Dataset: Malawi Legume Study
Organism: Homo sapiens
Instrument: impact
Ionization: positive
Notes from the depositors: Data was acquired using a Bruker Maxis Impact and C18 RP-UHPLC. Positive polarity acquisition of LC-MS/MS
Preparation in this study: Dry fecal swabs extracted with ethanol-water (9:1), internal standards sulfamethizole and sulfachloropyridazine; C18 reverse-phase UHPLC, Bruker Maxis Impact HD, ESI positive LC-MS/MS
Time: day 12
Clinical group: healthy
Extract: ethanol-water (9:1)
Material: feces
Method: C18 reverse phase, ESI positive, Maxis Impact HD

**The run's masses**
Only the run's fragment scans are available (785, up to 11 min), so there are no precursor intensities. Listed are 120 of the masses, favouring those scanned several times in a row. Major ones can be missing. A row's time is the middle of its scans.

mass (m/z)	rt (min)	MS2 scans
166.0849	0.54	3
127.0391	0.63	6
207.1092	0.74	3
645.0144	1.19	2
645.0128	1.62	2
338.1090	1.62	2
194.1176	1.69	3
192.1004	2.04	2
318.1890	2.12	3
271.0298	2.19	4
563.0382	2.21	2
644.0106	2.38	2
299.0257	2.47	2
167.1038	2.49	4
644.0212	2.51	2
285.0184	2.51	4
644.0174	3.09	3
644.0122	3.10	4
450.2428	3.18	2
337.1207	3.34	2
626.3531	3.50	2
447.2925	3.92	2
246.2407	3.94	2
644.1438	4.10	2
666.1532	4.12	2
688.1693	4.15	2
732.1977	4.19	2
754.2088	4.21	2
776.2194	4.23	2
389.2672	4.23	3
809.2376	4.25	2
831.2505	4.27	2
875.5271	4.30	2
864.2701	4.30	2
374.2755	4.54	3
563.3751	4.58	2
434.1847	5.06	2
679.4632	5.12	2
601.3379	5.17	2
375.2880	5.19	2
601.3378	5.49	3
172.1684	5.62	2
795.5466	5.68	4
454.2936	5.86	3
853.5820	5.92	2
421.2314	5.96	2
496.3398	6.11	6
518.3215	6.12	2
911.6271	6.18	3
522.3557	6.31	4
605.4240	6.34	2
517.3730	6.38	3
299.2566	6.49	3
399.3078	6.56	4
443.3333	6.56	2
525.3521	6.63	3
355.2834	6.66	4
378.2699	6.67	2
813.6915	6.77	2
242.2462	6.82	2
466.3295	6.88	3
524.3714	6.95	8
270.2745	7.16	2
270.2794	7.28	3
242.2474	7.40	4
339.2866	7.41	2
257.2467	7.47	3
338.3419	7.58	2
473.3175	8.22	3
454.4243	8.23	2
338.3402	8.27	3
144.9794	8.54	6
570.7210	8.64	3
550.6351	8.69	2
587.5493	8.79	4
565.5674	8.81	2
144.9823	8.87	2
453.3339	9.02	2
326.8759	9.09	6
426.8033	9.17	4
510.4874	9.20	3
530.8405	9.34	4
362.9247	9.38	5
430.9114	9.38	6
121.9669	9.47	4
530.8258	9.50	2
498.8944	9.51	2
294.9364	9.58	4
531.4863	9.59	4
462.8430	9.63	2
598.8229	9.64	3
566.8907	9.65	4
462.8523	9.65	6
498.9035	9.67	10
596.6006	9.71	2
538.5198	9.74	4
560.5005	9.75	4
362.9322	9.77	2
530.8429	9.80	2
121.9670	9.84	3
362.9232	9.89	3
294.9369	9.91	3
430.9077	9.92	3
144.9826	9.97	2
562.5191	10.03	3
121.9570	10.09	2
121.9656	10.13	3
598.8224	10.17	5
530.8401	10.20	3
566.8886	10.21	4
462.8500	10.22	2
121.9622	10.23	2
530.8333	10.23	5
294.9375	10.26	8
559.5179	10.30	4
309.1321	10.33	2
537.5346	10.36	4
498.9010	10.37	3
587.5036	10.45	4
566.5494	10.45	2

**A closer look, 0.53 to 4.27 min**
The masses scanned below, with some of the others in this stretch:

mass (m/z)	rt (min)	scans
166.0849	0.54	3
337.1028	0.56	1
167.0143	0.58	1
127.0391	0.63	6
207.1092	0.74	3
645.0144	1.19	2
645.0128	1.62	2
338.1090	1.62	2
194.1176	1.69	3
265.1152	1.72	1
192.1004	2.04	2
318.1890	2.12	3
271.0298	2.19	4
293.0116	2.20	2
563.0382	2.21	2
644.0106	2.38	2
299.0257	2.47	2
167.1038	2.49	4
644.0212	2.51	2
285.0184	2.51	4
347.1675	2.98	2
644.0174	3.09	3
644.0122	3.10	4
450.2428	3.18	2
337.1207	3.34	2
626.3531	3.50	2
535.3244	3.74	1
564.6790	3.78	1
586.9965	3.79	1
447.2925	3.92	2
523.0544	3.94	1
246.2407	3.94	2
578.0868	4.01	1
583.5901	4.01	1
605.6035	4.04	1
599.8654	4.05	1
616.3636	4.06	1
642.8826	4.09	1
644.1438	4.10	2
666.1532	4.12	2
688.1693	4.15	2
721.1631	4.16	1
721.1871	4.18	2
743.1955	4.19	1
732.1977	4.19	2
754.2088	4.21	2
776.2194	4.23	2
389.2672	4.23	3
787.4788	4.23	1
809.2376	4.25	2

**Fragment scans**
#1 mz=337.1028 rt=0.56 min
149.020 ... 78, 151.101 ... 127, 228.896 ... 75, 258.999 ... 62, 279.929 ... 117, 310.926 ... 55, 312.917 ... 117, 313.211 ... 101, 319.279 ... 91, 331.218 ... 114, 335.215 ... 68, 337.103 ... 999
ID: Best ion formula, uncertain: C18H18NaO5+. This ion alone may not settle the call.

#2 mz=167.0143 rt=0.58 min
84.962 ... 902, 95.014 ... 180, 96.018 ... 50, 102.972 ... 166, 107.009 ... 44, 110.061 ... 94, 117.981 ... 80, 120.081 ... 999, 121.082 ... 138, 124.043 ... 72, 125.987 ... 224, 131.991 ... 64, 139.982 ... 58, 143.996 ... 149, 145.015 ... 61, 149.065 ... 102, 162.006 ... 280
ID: Formula: undetermined. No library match.

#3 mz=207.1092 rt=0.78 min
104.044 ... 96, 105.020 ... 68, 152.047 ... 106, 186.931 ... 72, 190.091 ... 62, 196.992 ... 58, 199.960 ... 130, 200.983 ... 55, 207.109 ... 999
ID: Best ion formula, uncertain: C9H16N2NaO2+. This ion alone may not settle the call.

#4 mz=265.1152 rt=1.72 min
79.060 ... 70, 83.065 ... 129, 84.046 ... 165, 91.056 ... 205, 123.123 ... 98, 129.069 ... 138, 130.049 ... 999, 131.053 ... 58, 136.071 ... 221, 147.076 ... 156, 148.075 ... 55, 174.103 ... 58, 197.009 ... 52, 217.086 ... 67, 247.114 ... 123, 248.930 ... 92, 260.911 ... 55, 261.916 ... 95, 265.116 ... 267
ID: Likely formula C11H18N2O4 ([M+Na]+, ion C11H18N2NaO4+). This ion alone may not settle the call. Estimated probability 0.72.
Assigned peaks:
- 265.116: C11H18N2NaO4+ (precursor)
- 147.076: C5H11N2O3+
- 130.049: C5H8NO3+

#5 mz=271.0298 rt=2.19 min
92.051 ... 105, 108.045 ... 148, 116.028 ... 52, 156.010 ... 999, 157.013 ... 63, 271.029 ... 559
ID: Putatively sulfamethizole (C9H10N4O2S2, [M+H]+): Cc1nnc(NS(=O)(=O)c2ccc(N)cc2)s1. Compound class: Benzenoids / Benzene and substituted derivatives.
Assigned peaks:
- 271.029: C9H11N4O2S2+ (precursor)
- 116.028: C3H6N3S+
- 108.045: C6H6NO+

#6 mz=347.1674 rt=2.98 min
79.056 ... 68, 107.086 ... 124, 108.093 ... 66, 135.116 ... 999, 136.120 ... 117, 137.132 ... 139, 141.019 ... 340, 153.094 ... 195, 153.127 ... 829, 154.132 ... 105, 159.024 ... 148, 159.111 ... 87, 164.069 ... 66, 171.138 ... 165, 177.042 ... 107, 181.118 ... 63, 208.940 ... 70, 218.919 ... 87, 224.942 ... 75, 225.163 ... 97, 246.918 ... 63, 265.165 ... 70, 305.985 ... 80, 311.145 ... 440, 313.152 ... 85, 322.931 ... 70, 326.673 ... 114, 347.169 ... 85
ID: Losses from the precursor: 2 H2O to 311.145. Low-mass fragments fit 137.132 C10H17+, 107.086 C8H11+. Formula: undetermined. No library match.

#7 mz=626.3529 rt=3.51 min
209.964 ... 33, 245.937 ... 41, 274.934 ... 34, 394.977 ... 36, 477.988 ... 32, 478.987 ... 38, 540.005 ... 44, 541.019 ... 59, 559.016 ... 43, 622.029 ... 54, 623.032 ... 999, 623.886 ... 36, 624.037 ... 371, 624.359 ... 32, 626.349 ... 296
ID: Best ion formula, uncertain: C30H53NNaO11+. This ion alone may not settle the call. Much of the strong signal is not assigned to this ion.

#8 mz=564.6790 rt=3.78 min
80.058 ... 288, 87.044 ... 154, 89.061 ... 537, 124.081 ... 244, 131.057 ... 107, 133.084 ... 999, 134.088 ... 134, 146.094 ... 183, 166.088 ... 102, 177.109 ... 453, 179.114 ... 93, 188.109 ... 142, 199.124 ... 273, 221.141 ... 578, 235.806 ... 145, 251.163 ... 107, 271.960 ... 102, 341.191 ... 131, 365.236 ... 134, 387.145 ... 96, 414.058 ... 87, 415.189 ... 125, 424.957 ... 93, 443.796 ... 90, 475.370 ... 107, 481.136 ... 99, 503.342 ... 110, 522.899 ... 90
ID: Low-mass fragments fit 89.061 C4H9O2+, 87.044 C4H7O2+. Possible markers: 89.061 (polyethylene glycol unit). Formula: undetermined. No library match.

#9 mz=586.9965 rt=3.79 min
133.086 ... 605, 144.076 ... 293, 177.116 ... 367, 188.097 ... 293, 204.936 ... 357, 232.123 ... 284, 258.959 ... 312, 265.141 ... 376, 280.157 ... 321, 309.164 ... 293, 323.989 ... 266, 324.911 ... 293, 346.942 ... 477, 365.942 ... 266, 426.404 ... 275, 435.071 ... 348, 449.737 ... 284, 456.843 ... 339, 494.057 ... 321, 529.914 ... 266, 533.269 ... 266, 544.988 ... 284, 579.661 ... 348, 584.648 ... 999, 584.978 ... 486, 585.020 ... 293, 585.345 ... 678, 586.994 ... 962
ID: Losses from the precursor: C2H2O to 544.988. Formula: undetermined. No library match.

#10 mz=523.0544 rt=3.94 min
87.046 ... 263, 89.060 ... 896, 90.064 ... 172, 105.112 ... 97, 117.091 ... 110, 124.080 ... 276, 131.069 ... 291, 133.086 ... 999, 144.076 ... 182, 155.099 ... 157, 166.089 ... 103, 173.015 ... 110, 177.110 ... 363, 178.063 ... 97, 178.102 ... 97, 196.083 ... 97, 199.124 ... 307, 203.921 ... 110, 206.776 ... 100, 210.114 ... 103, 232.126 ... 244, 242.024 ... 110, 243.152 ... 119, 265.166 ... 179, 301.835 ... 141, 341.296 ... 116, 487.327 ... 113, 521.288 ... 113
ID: Low-mass fragments fit 144.076 C5H10N3O2+, 89.060 C4H9O2+. Possible markers: 89.060 (polyethylene glycol unit). Formula: undetermined. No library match.

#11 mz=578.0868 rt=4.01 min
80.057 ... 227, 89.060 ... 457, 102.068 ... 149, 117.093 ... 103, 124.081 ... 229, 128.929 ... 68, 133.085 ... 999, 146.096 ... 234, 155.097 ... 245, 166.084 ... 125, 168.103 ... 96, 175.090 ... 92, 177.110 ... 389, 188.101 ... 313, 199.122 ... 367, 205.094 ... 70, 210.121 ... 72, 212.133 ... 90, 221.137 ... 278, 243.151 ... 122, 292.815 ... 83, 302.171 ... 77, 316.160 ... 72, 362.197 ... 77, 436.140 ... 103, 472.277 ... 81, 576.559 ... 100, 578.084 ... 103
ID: Low-mass fragments fit 168.103 C9H14NO2+, 89.060 C4H9O2+. Possible markers: 89.060 (polyethylene glycol unit). Formula: undetermined. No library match.

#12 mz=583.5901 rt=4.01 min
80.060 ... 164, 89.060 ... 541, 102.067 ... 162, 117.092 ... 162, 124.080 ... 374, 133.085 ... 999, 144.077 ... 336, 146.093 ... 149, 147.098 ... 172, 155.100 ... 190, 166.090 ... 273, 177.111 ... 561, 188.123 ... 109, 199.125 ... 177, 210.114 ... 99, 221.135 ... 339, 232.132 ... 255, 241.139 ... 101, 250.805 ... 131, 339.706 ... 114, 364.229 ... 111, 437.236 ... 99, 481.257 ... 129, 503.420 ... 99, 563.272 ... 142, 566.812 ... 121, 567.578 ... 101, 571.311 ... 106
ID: Low-mass fragments fit 117.092 C6H13O2+, 89.060 C4H9O2+. Possible markers: 89.060 (polyethylene glycol unit). Formula: undetermined. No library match.

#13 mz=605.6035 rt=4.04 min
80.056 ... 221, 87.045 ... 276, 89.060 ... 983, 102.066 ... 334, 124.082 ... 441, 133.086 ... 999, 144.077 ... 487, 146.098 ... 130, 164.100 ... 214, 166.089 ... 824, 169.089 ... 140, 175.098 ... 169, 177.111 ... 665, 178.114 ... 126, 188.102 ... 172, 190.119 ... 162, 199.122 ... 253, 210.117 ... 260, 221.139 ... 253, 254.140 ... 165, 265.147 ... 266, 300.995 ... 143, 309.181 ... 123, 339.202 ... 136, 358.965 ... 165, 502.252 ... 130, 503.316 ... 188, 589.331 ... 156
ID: Low-mass fragments fit 89.060 C4H9O2+, 87.045 C4H7O2+. Possible markers: 89.060 (polyethylene glycol unit). Formula: undetermined. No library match.

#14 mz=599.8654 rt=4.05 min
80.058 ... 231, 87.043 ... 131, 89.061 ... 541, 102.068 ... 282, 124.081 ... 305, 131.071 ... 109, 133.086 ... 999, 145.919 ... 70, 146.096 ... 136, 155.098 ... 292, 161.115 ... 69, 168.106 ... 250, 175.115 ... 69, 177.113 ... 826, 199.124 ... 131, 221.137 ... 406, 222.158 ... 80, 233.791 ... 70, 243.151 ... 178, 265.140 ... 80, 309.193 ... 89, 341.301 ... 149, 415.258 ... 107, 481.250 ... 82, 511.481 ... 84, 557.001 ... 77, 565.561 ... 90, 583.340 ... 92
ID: Low-mass fragments fit 146.096 C10H12N+, 89.061 C4H9O2+. Possible markers: 89.061 (polyethylene glycol unit). Formula: undetermined. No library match.

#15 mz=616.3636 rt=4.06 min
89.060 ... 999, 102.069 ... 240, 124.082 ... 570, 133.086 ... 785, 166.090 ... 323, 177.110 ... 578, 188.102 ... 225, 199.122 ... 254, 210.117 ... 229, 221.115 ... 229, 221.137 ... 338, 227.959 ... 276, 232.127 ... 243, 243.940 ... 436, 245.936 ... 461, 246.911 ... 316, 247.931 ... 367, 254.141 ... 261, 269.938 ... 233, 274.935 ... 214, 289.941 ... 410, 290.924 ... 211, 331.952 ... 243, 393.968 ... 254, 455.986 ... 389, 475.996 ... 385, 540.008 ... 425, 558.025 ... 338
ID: Low-mass fragments fit 89.060 C4H9O2+. Possible markers: 89.060 (polyethylene glycol unit). Formula: undetermined. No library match.

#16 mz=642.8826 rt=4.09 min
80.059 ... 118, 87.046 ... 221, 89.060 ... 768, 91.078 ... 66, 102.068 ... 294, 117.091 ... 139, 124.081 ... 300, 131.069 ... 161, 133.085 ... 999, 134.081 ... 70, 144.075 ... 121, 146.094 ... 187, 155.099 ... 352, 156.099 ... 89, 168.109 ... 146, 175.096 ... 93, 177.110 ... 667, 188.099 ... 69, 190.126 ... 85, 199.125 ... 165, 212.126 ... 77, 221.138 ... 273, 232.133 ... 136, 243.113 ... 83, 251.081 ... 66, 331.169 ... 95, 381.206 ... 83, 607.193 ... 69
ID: Low-mass fragments fit 134.081 C5H12NO3+, 89.060 C4H9O2+. Possible markers: 89.060 (polyethylene glycol unit). Formula: undetermined. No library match.

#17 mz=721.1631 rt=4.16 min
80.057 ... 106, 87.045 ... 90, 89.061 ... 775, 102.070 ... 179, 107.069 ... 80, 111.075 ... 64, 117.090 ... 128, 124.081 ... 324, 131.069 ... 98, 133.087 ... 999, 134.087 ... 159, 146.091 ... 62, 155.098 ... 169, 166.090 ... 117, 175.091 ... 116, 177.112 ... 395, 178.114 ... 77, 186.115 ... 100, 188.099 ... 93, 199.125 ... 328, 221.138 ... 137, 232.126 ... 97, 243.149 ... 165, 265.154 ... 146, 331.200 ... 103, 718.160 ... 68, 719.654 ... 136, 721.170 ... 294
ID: Low-mass fragments fit 146.091 C5H12N3O2+, 107.069 C4H11O3+, 87.045 C4H7O2+. Formula: undetermined. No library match.

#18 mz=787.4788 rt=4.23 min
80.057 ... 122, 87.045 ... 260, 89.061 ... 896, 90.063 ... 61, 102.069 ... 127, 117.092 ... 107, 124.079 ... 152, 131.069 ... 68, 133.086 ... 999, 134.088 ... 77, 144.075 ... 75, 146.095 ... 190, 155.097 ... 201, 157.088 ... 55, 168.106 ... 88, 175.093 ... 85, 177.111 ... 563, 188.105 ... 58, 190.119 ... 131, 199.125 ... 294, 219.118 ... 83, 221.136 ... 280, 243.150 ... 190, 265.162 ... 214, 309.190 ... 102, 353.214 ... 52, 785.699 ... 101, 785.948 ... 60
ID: Low-mass fragments fit 117.092 C6H13O2+, 87.045 C4H7O2+. Formula: undetermined. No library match.

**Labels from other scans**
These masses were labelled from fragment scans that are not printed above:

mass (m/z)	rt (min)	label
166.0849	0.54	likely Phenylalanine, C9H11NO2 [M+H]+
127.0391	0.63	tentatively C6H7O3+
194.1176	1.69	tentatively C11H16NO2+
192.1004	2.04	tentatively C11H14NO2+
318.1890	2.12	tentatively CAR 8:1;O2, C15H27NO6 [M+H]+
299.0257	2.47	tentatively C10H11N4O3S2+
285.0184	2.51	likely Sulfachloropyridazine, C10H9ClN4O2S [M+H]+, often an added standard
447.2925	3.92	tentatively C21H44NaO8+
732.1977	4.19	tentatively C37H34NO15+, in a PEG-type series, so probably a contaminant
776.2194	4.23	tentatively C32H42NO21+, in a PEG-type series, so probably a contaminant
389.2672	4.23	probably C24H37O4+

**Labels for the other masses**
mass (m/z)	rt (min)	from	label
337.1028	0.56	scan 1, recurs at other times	tentatively C18H18NaO5+ (perhaps background, or a peak's tail)
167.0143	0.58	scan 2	unknown
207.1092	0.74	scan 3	tentatively C9H16N2NaO2+
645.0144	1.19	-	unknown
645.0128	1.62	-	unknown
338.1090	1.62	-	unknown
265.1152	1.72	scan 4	probably C11H18N2O4 [M+Na]+
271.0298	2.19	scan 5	putatively sulfamethizole, C9H10N4O2S2 [M+H]+, often an added standard
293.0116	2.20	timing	probably [M+Na]+ of the molecule that gives 271.0298 (putatively sulfamethizole), often an added standard
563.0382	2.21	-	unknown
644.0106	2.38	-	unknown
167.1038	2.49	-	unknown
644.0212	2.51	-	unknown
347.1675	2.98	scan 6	unknown
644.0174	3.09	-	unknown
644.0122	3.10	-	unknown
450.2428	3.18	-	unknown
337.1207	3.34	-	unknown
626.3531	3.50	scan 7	tentatively C30H53NNaO11+ (the spectrum may be mixed)
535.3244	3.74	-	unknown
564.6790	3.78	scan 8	unknown
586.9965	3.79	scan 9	unknown
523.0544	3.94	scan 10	unknown
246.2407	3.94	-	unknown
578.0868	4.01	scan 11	unknown
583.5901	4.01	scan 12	unknown
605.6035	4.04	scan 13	unknown
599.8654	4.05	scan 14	unknown
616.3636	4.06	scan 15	unknown
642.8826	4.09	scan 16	unknown
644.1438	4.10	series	likely a PEG-type polymer or detergent, one of a series with steps of C2H4O
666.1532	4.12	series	likely a PEG-type polymer or detergent, one of a series with steps of C2H4O
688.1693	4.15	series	likely a PEG-type polymer or detergent, one of a series with steps of C2H4O
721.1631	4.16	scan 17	unknown
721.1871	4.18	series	likely a PEG-type polymer or detergent, one of a series with steps of C2H4O
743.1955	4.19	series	likely a PEG-type polymer or detergent, one of a series with steps of C2H4O
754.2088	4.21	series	likely a PEG-type polymer or detergent, one of a series with steps of C2H4O
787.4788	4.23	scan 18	unknown
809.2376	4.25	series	likely a PEG-type polymer or detergent, one of a series with steps of C2H4O

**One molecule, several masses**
- At 2.19 min, 2 masses probably come from one molecule, putatively sulfamethizole (C9H10N4O2S2), often an added standard: 271.0298 [M+H]+ and 293.0116 [M+Na]+.